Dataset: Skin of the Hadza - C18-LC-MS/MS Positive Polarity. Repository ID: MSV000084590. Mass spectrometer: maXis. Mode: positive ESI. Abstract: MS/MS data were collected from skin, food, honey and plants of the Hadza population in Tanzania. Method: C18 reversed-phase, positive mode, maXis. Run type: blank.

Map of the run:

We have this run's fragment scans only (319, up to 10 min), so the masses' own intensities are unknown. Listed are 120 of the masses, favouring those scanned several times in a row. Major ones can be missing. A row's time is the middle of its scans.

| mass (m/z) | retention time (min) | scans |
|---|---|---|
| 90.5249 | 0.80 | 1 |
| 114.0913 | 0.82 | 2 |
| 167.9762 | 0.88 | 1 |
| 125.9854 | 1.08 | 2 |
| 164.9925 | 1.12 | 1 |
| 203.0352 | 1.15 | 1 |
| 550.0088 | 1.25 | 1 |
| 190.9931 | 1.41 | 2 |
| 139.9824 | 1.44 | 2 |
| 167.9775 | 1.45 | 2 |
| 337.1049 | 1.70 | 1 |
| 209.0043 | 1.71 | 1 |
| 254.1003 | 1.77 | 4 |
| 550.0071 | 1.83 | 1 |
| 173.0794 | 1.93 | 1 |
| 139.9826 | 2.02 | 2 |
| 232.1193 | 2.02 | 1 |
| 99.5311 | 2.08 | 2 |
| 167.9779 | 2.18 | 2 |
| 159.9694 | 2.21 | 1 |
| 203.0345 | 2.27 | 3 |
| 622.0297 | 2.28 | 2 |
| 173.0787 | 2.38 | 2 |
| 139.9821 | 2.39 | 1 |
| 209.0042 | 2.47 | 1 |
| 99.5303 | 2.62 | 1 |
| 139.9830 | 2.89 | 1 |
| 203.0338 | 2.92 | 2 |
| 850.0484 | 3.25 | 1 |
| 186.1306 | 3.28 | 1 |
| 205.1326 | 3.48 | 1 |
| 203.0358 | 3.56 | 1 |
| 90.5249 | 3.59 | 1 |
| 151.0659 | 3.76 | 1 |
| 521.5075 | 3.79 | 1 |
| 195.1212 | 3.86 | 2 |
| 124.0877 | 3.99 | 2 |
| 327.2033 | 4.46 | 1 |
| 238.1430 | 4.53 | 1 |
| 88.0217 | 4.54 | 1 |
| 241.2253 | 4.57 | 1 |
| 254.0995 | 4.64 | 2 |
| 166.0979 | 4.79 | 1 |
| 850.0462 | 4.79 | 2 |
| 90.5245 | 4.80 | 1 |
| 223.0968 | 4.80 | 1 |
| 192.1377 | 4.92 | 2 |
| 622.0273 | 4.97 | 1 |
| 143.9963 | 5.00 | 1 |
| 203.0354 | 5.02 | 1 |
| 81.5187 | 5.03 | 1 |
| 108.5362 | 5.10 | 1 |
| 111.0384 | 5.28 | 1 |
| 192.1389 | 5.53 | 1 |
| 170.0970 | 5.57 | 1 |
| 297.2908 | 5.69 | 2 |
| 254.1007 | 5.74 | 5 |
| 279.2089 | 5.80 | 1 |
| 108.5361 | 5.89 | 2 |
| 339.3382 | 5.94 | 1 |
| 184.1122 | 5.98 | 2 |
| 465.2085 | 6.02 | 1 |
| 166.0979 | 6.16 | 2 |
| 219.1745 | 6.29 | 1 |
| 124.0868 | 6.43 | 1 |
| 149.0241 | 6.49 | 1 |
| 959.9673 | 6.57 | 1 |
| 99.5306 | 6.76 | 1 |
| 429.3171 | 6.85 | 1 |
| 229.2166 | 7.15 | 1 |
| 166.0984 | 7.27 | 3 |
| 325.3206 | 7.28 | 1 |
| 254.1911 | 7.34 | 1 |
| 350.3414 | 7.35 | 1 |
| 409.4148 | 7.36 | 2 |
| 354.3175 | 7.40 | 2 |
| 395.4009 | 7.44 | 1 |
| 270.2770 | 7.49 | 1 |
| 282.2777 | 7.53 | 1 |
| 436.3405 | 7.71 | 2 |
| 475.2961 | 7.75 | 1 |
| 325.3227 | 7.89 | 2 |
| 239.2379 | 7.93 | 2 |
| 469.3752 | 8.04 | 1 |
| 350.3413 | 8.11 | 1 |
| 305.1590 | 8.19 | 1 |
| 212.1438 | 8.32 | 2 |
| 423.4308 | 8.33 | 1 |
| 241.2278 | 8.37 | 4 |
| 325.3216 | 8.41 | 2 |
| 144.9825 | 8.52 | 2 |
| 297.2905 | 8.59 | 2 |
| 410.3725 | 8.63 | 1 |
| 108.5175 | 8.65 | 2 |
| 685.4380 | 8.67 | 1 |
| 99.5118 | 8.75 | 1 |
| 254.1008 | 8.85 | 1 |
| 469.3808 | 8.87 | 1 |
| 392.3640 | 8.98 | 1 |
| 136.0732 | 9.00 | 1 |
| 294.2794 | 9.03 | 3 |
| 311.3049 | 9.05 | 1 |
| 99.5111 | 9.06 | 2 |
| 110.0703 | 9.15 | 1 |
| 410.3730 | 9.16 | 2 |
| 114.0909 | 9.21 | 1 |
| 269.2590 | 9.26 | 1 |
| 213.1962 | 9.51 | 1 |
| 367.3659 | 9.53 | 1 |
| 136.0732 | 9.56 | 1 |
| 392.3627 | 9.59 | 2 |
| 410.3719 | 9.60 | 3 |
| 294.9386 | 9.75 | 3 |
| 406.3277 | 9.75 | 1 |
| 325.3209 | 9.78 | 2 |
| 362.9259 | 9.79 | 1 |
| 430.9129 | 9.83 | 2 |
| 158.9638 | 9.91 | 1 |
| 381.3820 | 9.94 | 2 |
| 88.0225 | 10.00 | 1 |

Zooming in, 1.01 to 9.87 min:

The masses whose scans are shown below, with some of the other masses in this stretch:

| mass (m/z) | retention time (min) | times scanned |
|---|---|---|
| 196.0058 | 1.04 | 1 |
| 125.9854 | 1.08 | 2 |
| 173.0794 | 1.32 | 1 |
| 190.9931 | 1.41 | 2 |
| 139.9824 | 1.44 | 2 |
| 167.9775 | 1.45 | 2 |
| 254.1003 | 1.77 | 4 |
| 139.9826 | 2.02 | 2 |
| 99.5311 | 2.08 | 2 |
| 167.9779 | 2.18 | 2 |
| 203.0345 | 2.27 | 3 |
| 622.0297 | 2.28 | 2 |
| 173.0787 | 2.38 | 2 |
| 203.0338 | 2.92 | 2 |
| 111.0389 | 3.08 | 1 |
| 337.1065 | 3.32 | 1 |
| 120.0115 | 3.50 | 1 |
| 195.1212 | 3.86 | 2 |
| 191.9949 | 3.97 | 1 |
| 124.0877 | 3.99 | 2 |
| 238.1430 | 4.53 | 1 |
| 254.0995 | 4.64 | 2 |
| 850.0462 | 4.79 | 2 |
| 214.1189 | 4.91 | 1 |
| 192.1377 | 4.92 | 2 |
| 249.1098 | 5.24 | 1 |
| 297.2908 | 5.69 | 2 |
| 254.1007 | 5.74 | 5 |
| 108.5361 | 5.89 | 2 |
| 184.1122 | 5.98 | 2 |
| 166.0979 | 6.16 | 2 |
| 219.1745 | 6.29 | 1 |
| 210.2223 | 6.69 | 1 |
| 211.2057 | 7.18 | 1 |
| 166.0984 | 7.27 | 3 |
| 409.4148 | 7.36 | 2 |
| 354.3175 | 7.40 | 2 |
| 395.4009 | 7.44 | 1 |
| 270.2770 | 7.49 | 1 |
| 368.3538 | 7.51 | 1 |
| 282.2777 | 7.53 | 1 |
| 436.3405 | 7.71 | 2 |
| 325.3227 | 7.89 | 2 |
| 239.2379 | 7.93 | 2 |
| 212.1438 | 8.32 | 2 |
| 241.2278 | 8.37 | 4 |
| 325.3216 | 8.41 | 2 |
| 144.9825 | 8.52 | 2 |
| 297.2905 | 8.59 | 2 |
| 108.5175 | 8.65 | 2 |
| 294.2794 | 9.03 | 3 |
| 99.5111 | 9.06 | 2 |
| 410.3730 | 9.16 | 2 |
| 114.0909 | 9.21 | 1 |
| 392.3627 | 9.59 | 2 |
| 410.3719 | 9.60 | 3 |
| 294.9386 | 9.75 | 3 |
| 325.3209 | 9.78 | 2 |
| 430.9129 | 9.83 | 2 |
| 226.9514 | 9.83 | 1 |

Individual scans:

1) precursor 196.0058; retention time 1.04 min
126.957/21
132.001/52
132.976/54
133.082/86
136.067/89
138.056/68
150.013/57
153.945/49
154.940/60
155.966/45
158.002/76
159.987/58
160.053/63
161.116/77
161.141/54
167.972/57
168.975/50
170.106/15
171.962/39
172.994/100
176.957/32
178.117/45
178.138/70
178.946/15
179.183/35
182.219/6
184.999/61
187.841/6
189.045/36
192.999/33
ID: No confident match or formula.

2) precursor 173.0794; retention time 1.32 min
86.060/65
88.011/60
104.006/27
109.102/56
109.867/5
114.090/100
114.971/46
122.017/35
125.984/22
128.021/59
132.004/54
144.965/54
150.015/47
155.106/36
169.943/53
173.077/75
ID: Precursor loses C2H7N to 128.021.

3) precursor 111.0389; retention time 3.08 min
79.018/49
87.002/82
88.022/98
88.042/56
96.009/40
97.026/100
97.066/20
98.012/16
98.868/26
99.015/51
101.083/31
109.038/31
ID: Not annotated.

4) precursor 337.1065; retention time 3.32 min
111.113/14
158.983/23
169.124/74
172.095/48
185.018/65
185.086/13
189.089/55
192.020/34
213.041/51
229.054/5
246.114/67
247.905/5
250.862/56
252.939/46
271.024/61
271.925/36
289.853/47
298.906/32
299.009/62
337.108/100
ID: Best ion formula, uncertain: C18H18NaO5+. This ion alone may not settle the call. Some main peaks are unassigned, so the spectrum may be mixed.

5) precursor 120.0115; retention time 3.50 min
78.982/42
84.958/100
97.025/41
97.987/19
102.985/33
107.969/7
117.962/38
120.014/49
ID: Best ion formula, uncertain: C3H6NO2S+. Some main peaks are unassigned, so the spectrum may be mixed.

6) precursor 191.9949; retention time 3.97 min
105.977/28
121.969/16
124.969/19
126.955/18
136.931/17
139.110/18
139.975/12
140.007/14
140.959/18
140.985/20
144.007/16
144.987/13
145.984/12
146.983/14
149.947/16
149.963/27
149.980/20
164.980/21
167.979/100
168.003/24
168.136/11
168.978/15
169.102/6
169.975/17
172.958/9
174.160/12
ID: Precursor loses C3H6 to 149.947.

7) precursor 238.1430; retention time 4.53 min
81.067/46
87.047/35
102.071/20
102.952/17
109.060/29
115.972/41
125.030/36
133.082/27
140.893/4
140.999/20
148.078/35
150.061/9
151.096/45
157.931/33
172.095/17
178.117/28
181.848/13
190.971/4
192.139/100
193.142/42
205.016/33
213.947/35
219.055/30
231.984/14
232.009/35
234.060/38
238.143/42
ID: Best ion formula, uncertain: C13H20NO3+. A better scan would help confirm this. Some main peaks are unassigned, so the spectrum may be mixed.

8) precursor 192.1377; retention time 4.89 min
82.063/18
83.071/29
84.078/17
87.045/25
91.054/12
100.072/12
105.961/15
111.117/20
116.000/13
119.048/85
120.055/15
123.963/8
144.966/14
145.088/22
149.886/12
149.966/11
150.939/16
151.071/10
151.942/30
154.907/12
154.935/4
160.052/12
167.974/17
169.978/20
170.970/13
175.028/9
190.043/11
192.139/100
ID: The ion is C12H18NO+. A better scan would help confirm this. Some main peaks are unassigned, so the spectrum may be mixed.

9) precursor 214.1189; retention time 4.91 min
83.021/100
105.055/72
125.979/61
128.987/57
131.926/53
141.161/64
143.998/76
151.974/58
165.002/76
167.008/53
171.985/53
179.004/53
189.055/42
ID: Best ion formula, uncertain: C12H17NNaO+. This ion alone may not settle the call. Some main peaks are unassigned, so the spectrum may be mixed.

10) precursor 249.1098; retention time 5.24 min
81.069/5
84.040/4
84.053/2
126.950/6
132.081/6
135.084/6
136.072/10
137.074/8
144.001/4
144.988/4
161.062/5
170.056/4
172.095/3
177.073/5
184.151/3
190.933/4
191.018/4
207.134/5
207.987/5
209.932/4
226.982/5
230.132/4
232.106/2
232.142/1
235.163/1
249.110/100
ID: Best ion formula, uncertain: C12H18NaO4+. This ion alone may not settle the call.

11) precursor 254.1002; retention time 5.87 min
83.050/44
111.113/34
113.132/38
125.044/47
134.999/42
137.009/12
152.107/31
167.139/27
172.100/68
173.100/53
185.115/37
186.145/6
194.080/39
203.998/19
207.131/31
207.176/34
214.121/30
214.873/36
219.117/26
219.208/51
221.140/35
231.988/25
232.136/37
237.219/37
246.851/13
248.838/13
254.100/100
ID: Precursor loses C2H4O2 to 194.080.

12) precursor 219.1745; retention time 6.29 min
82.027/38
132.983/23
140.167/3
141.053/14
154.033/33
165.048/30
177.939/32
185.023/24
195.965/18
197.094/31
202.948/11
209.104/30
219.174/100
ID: Best ion formula, uncertain: C15H23O+. A better scan would help confirm this. Some main peaks are unassigned, so the spectrum may be mixed.

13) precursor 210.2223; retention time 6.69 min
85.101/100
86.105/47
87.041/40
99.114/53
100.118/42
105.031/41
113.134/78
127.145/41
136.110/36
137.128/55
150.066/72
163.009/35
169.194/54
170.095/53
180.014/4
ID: Best ion formula, uncertain: C14H28N+. Some main peaks are unassigned, so the spectrum may be mixed.

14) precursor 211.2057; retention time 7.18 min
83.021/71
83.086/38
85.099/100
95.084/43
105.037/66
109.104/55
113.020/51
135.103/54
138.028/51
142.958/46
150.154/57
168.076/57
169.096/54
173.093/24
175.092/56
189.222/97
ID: Best ion formula, uncertain: C14H27O+. A better scan would help confirm this. Some main peaks are unassigned, so the spectrum may be mixed.

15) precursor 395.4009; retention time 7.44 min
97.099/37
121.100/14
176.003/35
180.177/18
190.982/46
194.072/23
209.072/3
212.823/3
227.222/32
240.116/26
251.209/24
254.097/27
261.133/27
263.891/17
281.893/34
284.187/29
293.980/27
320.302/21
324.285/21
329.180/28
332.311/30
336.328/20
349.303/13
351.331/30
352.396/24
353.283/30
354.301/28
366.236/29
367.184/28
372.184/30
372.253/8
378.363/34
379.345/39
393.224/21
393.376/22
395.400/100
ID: Precursor loses HNCO to 352.396, C3H9N to 336.328.

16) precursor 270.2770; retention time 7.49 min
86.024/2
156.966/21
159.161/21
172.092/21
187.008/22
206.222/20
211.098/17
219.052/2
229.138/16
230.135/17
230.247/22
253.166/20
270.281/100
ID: Unassigned.

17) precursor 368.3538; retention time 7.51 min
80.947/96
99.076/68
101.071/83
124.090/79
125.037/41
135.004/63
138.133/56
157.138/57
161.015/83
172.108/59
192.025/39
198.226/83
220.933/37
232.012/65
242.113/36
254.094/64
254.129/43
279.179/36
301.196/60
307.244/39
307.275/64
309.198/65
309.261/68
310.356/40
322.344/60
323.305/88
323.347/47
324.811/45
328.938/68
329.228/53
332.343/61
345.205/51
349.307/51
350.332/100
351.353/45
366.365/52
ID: Best ion formula, uncertain: C23H46NO2+. A better scan would help confirm this. Some main peaks are unassigned, so the spectrum may be mixed.

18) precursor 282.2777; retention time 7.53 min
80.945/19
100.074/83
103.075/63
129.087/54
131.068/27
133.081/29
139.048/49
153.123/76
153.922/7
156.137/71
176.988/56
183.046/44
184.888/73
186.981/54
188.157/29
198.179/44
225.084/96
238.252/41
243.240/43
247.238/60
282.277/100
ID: Best ion formula, uncertain: C18H36NO+. A better scan would help confirm this. Some main peaks are unassigned, so the spectrum may be mixed.

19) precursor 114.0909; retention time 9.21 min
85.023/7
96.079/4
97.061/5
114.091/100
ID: Best ion formula, uncertain: C6H12NO+.

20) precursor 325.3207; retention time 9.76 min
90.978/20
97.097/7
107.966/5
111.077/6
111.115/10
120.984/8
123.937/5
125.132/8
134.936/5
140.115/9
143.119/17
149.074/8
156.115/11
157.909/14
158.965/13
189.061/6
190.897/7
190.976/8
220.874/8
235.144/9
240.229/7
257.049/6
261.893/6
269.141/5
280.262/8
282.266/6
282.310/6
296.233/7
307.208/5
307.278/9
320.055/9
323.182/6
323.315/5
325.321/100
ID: Precursor loses C2H7N to 280.262. Low-mass fragments fit 125.132 C9H17+.

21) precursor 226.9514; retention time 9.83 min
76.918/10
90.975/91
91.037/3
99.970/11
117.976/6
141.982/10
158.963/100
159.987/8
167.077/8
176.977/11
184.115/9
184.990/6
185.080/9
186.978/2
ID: Reads as salt cluster ion. A better scan would help confirm this. Estimated probability 0.94.

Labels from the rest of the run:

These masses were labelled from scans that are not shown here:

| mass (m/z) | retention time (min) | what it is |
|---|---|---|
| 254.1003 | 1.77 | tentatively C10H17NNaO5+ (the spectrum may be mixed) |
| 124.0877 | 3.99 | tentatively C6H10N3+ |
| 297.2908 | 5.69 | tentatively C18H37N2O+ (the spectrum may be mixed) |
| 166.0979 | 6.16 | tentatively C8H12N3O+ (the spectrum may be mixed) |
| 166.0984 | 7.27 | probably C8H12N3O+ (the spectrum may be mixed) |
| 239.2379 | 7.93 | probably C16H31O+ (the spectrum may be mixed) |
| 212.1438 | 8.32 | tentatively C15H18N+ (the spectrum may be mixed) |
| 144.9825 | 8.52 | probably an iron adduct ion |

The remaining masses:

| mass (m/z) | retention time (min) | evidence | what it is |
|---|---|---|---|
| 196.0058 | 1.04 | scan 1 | no label |
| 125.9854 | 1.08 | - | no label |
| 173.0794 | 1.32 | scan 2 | no label |
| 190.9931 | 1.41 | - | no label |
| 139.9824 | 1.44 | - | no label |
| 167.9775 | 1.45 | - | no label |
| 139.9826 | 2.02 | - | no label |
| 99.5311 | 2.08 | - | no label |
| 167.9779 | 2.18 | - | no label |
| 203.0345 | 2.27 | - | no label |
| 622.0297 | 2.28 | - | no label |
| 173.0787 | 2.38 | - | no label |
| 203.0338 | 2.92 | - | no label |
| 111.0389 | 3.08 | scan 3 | no label |
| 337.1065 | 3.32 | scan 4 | tentatively C18H18NaO5+ (the spectrum may be mixed) |
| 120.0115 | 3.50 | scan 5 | tentatively C3H6NO2S+ (the spectrum may be mixed) |
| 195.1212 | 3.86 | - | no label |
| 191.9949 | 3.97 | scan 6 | no label |
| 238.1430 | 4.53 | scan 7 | tentatively C13H20NO3+ (the spectrum may be mixed) |
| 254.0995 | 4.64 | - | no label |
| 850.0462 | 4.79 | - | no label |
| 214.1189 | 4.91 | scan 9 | tentatively C12H17NNaO+ (the spectrum may be mixed) |
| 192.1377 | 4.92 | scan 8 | probably C12H18NO+ (the spectrum may be mixed) |
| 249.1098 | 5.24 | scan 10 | tentatively C12H18NaO4+ |
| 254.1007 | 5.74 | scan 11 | no label |
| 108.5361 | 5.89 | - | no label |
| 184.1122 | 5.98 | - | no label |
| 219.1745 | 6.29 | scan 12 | tentatively C15H23O+ (the spectrum may be mixed) |
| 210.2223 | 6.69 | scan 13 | tentatively C14H28N+ (the spectrum may be mixed) |
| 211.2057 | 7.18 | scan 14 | tentatively C14H27O+ (the spectrum may be mixed) |
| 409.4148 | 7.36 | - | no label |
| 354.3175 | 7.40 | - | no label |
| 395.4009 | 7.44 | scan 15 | no label |
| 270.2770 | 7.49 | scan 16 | no label |
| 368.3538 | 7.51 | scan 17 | tentatively C23H46NO2+ (the spectrum may be mixed) |
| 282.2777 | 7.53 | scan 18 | tentatively C18H36NO+ (the spectrum may be mixed) |
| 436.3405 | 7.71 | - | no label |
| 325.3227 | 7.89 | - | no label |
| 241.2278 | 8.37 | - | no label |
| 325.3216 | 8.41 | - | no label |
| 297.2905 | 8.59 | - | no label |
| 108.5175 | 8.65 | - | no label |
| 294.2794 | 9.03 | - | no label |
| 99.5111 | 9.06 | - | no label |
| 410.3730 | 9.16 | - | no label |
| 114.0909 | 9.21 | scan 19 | tentatively C6H12NO+ |
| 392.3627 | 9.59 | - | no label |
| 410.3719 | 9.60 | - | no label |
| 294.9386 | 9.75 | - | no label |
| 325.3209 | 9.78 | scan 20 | no label |
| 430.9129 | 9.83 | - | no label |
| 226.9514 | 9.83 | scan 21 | probably a salt cluster ion |